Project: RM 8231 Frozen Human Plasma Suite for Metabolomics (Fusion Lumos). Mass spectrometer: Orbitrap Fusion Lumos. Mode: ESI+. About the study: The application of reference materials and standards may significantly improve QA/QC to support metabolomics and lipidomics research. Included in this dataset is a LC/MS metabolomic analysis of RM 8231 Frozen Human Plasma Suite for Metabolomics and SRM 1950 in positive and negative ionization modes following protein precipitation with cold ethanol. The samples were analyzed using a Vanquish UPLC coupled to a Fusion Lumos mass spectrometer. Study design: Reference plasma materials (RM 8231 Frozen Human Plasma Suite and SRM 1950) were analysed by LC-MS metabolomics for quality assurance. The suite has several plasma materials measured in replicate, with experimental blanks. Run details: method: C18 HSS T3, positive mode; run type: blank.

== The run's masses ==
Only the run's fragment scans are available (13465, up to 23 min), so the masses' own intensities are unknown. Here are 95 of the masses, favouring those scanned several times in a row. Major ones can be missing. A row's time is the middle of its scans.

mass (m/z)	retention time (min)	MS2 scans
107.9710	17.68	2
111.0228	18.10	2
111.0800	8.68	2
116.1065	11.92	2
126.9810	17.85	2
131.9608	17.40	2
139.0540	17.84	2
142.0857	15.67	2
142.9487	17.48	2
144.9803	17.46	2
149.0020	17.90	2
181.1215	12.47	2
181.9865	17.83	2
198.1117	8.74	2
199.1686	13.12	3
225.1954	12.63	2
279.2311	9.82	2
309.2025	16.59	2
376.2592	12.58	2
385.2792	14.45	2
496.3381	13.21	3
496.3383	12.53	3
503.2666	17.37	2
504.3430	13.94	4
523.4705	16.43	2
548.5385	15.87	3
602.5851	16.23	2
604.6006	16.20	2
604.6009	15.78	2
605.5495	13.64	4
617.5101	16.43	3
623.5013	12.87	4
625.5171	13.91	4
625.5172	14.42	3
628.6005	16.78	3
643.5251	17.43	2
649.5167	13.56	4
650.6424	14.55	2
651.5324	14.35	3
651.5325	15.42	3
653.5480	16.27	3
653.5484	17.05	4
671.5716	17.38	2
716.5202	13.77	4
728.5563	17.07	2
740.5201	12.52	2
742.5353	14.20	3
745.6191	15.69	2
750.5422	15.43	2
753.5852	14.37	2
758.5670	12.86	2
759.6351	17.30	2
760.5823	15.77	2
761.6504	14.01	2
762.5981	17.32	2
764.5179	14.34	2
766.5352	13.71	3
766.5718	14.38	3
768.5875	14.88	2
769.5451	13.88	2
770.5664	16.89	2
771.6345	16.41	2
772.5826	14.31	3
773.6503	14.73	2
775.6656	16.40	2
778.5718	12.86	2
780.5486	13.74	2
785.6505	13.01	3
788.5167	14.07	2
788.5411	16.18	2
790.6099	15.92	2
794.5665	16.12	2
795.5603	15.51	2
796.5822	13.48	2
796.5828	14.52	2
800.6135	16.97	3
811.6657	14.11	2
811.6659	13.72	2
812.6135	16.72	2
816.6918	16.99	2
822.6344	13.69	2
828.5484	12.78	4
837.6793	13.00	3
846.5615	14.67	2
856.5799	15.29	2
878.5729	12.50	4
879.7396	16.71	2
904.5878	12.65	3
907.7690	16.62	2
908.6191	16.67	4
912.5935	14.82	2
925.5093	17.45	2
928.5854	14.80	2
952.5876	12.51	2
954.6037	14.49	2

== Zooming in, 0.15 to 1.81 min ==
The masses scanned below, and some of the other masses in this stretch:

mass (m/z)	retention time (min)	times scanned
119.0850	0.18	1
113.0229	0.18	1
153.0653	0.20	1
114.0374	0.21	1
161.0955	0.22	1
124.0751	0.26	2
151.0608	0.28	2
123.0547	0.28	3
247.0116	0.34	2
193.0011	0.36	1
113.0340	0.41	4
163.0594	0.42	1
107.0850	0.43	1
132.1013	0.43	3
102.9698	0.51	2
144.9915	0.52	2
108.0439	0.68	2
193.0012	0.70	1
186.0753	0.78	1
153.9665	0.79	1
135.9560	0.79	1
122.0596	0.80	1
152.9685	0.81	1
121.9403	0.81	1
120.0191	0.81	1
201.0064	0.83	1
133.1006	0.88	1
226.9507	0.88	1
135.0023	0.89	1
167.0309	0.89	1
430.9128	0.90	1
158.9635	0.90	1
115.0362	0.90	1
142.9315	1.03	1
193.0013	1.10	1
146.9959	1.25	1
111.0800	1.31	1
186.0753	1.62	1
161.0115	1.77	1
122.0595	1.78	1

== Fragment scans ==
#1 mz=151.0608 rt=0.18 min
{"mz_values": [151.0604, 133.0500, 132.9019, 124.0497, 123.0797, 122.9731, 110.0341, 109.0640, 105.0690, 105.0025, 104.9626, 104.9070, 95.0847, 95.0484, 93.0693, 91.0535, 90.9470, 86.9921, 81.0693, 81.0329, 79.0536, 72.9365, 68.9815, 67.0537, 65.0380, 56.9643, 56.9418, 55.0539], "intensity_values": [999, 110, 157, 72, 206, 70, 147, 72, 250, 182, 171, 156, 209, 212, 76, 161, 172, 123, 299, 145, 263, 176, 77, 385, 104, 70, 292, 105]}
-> Best ion formula, uncertain: C6H7N4O+.

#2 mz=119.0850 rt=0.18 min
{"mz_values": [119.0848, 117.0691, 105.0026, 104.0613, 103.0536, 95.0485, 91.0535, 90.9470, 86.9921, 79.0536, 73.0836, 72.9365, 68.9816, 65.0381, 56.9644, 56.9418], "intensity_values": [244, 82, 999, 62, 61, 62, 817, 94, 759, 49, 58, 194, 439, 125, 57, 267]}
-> The ion is C9H11+. May be an in-source fragment. Much of the strong signal is not assigned to this ion.

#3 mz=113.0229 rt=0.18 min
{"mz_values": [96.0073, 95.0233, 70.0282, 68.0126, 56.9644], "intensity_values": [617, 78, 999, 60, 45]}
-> Best ion formula, uncertain: C5H5O3+. Much of the strong signal is not assigned to this ion.

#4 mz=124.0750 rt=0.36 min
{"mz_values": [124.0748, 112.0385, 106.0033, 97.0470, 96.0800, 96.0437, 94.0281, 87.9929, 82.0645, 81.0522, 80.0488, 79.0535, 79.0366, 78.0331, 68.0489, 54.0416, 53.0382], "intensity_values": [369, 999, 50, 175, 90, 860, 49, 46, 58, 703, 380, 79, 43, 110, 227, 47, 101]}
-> Likely formula C7H9NO ([M+H]+, ion C7H10NO+).

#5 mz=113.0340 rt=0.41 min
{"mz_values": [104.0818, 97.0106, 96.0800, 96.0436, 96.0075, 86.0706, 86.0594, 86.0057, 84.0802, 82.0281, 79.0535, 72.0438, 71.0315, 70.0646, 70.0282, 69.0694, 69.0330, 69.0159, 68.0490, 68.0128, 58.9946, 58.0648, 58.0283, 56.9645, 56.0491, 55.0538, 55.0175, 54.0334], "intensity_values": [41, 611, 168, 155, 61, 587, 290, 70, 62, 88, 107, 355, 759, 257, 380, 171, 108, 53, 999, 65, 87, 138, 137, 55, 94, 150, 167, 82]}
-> Likely formula C4H4N2O2 ([M+H]+, ion C4H5N2O2+). Much of the strong signal is not assigned to this ion.

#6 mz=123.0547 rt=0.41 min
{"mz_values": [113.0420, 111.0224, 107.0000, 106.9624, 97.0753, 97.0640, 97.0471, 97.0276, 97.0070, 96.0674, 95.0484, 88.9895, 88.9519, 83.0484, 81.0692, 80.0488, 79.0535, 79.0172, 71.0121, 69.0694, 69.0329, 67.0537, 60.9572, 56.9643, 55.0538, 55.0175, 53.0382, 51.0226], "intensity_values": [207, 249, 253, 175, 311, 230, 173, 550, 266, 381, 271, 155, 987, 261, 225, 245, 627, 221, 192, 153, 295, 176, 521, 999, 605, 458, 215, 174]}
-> Best ion formula, uncertain: C6H7N2O+. This scan alone may not settle the call. Much of the strong signal is not assigned to this ion.

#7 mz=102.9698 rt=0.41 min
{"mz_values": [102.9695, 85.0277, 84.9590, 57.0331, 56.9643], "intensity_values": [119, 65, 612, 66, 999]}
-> Reads as calcium adduct ion (CaCH3O3+). Estimated probability 0.91.

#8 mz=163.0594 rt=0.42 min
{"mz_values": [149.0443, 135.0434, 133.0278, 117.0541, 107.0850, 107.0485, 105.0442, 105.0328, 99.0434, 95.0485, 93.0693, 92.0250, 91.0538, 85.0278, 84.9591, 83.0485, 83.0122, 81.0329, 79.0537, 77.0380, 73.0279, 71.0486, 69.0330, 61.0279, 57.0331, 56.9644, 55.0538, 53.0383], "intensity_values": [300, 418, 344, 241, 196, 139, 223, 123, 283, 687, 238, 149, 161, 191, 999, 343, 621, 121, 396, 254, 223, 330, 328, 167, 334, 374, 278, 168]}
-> Best ion formula, uncertain: C6H11O5+.

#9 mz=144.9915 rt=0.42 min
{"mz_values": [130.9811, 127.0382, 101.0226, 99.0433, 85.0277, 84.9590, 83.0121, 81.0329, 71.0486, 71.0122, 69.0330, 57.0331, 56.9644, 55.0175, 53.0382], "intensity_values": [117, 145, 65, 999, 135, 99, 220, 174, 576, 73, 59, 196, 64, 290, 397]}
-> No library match. No formula scored well. Fragments with one fitting formula: 83.0121 C4H3O2+, 71.0122 C3H3O2+.

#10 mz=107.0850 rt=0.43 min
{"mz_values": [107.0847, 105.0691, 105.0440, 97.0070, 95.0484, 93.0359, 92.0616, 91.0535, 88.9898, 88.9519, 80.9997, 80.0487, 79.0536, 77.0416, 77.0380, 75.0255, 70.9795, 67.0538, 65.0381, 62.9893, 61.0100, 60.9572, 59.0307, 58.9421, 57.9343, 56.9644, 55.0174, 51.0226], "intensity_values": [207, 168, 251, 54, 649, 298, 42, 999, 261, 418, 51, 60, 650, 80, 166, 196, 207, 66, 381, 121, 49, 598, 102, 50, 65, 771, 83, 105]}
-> Best ion formula, uncertain: C8H11+. Another ion of the same compound would help confirm this. Much of the strong signal is not assigned to this ion.

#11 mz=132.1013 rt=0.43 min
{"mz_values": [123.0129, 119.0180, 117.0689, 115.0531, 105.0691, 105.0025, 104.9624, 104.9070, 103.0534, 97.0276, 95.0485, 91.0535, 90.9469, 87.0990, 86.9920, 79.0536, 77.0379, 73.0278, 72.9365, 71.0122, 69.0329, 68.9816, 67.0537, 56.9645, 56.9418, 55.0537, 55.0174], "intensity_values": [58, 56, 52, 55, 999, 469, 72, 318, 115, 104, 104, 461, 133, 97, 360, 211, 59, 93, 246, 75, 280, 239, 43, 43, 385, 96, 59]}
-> The ion is C6H14NO2+. This scan alone may not settle the call. Much of the strong signal is not assigned to this ion.

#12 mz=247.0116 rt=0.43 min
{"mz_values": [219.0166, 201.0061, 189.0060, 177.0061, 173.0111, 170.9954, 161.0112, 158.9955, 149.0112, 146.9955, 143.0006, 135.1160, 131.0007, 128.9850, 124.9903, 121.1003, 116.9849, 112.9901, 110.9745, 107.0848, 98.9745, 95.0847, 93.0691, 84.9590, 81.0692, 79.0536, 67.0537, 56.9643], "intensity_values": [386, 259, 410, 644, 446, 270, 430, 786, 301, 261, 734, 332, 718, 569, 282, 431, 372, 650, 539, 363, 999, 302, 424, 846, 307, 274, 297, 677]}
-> Reads as calcium adduct ion (CaC7H11O7+). Estimated probability 0.58.

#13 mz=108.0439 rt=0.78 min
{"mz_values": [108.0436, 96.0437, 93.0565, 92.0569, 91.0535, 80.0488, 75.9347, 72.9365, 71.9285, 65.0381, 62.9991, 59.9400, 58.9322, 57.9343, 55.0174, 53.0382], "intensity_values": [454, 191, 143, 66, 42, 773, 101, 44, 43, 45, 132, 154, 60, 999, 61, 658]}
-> The ion is C6H6NO+. Estimated probability 0.99.
Fragment ions:
53.0382 C4H5+
55.0174 C3H3O+
65.0381 C5H5+
80.0488 C5H6N+
108.0436 C6H6NO+ precursor

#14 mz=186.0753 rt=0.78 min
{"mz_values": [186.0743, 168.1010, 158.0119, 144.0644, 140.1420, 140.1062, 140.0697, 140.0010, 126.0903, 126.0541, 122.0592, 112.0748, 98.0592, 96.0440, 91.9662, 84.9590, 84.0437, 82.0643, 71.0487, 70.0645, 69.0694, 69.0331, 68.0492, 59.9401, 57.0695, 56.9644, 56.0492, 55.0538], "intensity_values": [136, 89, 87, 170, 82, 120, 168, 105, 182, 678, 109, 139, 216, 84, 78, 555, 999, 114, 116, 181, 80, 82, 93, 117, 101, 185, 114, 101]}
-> The ion is C8H12NO4+. Estimated probability 1.00.
Fragment ions:
55.0538 C4H7+
56.0492 C3H6N+
57.0695 C4H9+
68.0492 C4H6N+
69.0331 C4H5O+
69.0694 C5H9+
70.0645 C4H8N+
71.0487 C4H7O+
82.0643 C5H8N+
84.0437 C4H6NO+
96.0440 C5H6NO+
98.0592 C5H8NO+
112.0748 C6H10NO+
122.0592 C7H8NO+
126.0541 C6H8NO2+
140.0697 C7H10NO2+
144.0644 C6H10NO3+
186.0743 C8H12NO4+ precursor

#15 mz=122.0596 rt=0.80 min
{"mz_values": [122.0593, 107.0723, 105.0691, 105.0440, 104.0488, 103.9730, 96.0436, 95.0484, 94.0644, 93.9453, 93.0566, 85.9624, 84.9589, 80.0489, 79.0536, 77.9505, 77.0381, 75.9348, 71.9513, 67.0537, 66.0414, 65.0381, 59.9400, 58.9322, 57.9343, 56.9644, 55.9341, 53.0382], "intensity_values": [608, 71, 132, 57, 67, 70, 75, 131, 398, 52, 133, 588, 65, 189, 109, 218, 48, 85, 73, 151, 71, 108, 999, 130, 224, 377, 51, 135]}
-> The ion is C7H8NO+. Much of the strong signal is not assigned to this ion.

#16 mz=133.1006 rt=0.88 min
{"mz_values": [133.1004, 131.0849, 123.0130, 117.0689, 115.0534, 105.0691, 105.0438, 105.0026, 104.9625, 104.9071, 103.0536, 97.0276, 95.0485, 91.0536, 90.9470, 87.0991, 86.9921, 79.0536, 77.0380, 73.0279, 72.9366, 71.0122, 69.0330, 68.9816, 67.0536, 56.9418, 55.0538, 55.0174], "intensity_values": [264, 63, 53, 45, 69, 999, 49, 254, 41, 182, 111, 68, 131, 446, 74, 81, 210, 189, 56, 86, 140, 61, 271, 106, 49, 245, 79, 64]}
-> The ion is C10H13+. May be an in-source fragment. Estimated probability 1.00.
Fragment ions:
55.0538 C4H7+
67.0536 C5H7+
77.0380 C6H5+
79.0536 C6H7+
91.0536 C7H7+
103.0536 C8H7+
105.0691 C8H9+
117.0689 C9H9+
133.1004 C10H13+ precursor

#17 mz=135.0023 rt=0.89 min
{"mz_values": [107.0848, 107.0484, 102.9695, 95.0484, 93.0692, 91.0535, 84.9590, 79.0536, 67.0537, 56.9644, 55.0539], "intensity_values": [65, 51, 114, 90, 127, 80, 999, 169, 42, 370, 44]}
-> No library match. No formula scored well.

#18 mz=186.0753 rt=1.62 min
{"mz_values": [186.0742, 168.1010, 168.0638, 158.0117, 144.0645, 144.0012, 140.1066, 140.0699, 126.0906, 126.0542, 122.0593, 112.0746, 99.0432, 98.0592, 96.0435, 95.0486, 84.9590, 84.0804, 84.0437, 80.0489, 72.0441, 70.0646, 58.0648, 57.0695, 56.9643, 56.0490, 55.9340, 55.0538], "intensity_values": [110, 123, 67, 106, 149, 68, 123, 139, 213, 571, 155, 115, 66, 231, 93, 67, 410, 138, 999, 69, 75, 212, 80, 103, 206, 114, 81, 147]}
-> The ion is C8H12NO4+. Estimated probability 1.00.
Fragment ions:
55.0538 C4H7+
56.0490 C3H6N+
57.0695 C4H9+
58.0648 C3H8N+
70.0646 C4H8N+
72.0441 C3H6NO+
80.0489 C5H6N+
84.0437 C4H6NO+
84.0804 C5H10N+
95.0486 C6H7O+
96.0435 C5H6NO+
98.0592 C5H8NO+
99.0432 C5H7O2+
112.0746 C6H10NO+
122.0593 C7H8NO+
126.0542 C6H8NO2+
140.0699 C7H10NO2+
144.0645 C6H10NO3+
168.0638 C8H10NO3+
186.0742 C8H12NO4+ precursor

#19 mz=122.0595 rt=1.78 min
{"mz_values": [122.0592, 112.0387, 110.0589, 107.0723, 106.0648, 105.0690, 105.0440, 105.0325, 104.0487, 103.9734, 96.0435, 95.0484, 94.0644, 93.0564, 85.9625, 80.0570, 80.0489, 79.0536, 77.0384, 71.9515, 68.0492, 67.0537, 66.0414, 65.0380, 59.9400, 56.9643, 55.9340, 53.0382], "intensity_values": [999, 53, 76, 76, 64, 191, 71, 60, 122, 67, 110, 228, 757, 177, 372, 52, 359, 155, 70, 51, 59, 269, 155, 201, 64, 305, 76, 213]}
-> The ion is C7H8NO+. Estimated probability 0.98.
Fragment ions:
53.0382 C4H5+
65.0380 C5H5+
67.0537 C5H7+
68.0492 C4H6N+
77.0384 C6H5+
79.0536 C6H7+
80.0489 C5H6N+
93.0564 C6H7N+•
94.0644 C6H8N+
95.0484 C6H7O+
96.0435 C5H6NO+
104.0487 C7H6N+
105.0325 C7H5O+
122.0592 C7H8NO+ precursor

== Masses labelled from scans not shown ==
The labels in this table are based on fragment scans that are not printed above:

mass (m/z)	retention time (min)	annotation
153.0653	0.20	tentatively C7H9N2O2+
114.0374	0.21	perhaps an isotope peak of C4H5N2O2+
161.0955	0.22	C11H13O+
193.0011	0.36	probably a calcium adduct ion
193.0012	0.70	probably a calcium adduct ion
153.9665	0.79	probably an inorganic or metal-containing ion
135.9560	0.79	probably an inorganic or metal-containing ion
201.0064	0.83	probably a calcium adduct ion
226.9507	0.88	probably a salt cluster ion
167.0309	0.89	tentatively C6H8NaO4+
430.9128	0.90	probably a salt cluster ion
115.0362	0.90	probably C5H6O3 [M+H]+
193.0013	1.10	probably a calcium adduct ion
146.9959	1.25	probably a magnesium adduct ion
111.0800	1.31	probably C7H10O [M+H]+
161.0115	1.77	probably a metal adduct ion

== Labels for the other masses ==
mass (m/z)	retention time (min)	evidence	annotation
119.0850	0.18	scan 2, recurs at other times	probably C9H11+ (the spectrum may be mixed) (perhaps background, or a peak's tail)
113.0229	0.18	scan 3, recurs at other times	tentatively C5H5O3+ (the spectrum may be mixed) (perhaps background, or a peak's tail)
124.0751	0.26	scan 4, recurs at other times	probably C7H9NO [M+H]+ (perhaps background, or a peak's tail)
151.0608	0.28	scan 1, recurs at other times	tentatively C6H7N4O+ (perhaps background, or a peak's tail)
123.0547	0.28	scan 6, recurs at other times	tentatively C6H7N2O+ (the spectrum may be mixed) (perhaps background, or a peak's tail)
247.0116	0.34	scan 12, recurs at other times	probably a calcium adduct ion (perhaps background, or a peak's tail)
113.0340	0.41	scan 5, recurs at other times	probably C4H4N2O2 [M+H]+ (the spectrum may be mixed) (perhaps background, or a peak's tail)
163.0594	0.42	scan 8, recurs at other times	tentatively C6H11O5+ (perhaps background, or a peak's tail)
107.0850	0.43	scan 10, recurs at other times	tentatively C8H11+ (the spectrum may be mixed) (perhaps background, or a peak's tail)
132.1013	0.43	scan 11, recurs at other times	probably C6H14NO2+ (the spectrum may be mixed) (perhaps background, or a peak's tail)
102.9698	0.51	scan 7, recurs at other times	probably a calcium adduct ion (perhaps background, or a peak's tail)
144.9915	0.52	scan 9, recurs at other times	unknown (perhaps background, or a peak's tail)
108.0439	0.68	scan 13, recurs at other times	C6H6NO+ (perhaps background, or a peak's tail)
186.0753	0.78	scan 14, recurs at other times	C8H12NO4+ (perhaps background, or a peak's tail)
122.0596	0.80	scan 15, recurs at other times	probably C7H8NO+ (the spectrum may be mixed) (perhaps background, or a peak's tail)
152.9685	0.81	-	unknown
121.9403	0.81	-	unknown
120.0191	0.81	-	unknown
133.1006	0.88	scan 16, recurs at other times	C10H13+ (perhaps background, or a peak's tail)
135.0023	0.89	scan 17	unknown
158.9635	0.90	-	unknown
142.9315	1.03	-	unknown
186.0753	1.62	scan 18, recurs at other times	C8H12NO4+ (perhaps background, or a peak's tail)
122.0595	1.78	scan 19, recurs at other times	C7H8NO+ (perhaps background, or a peak's tail)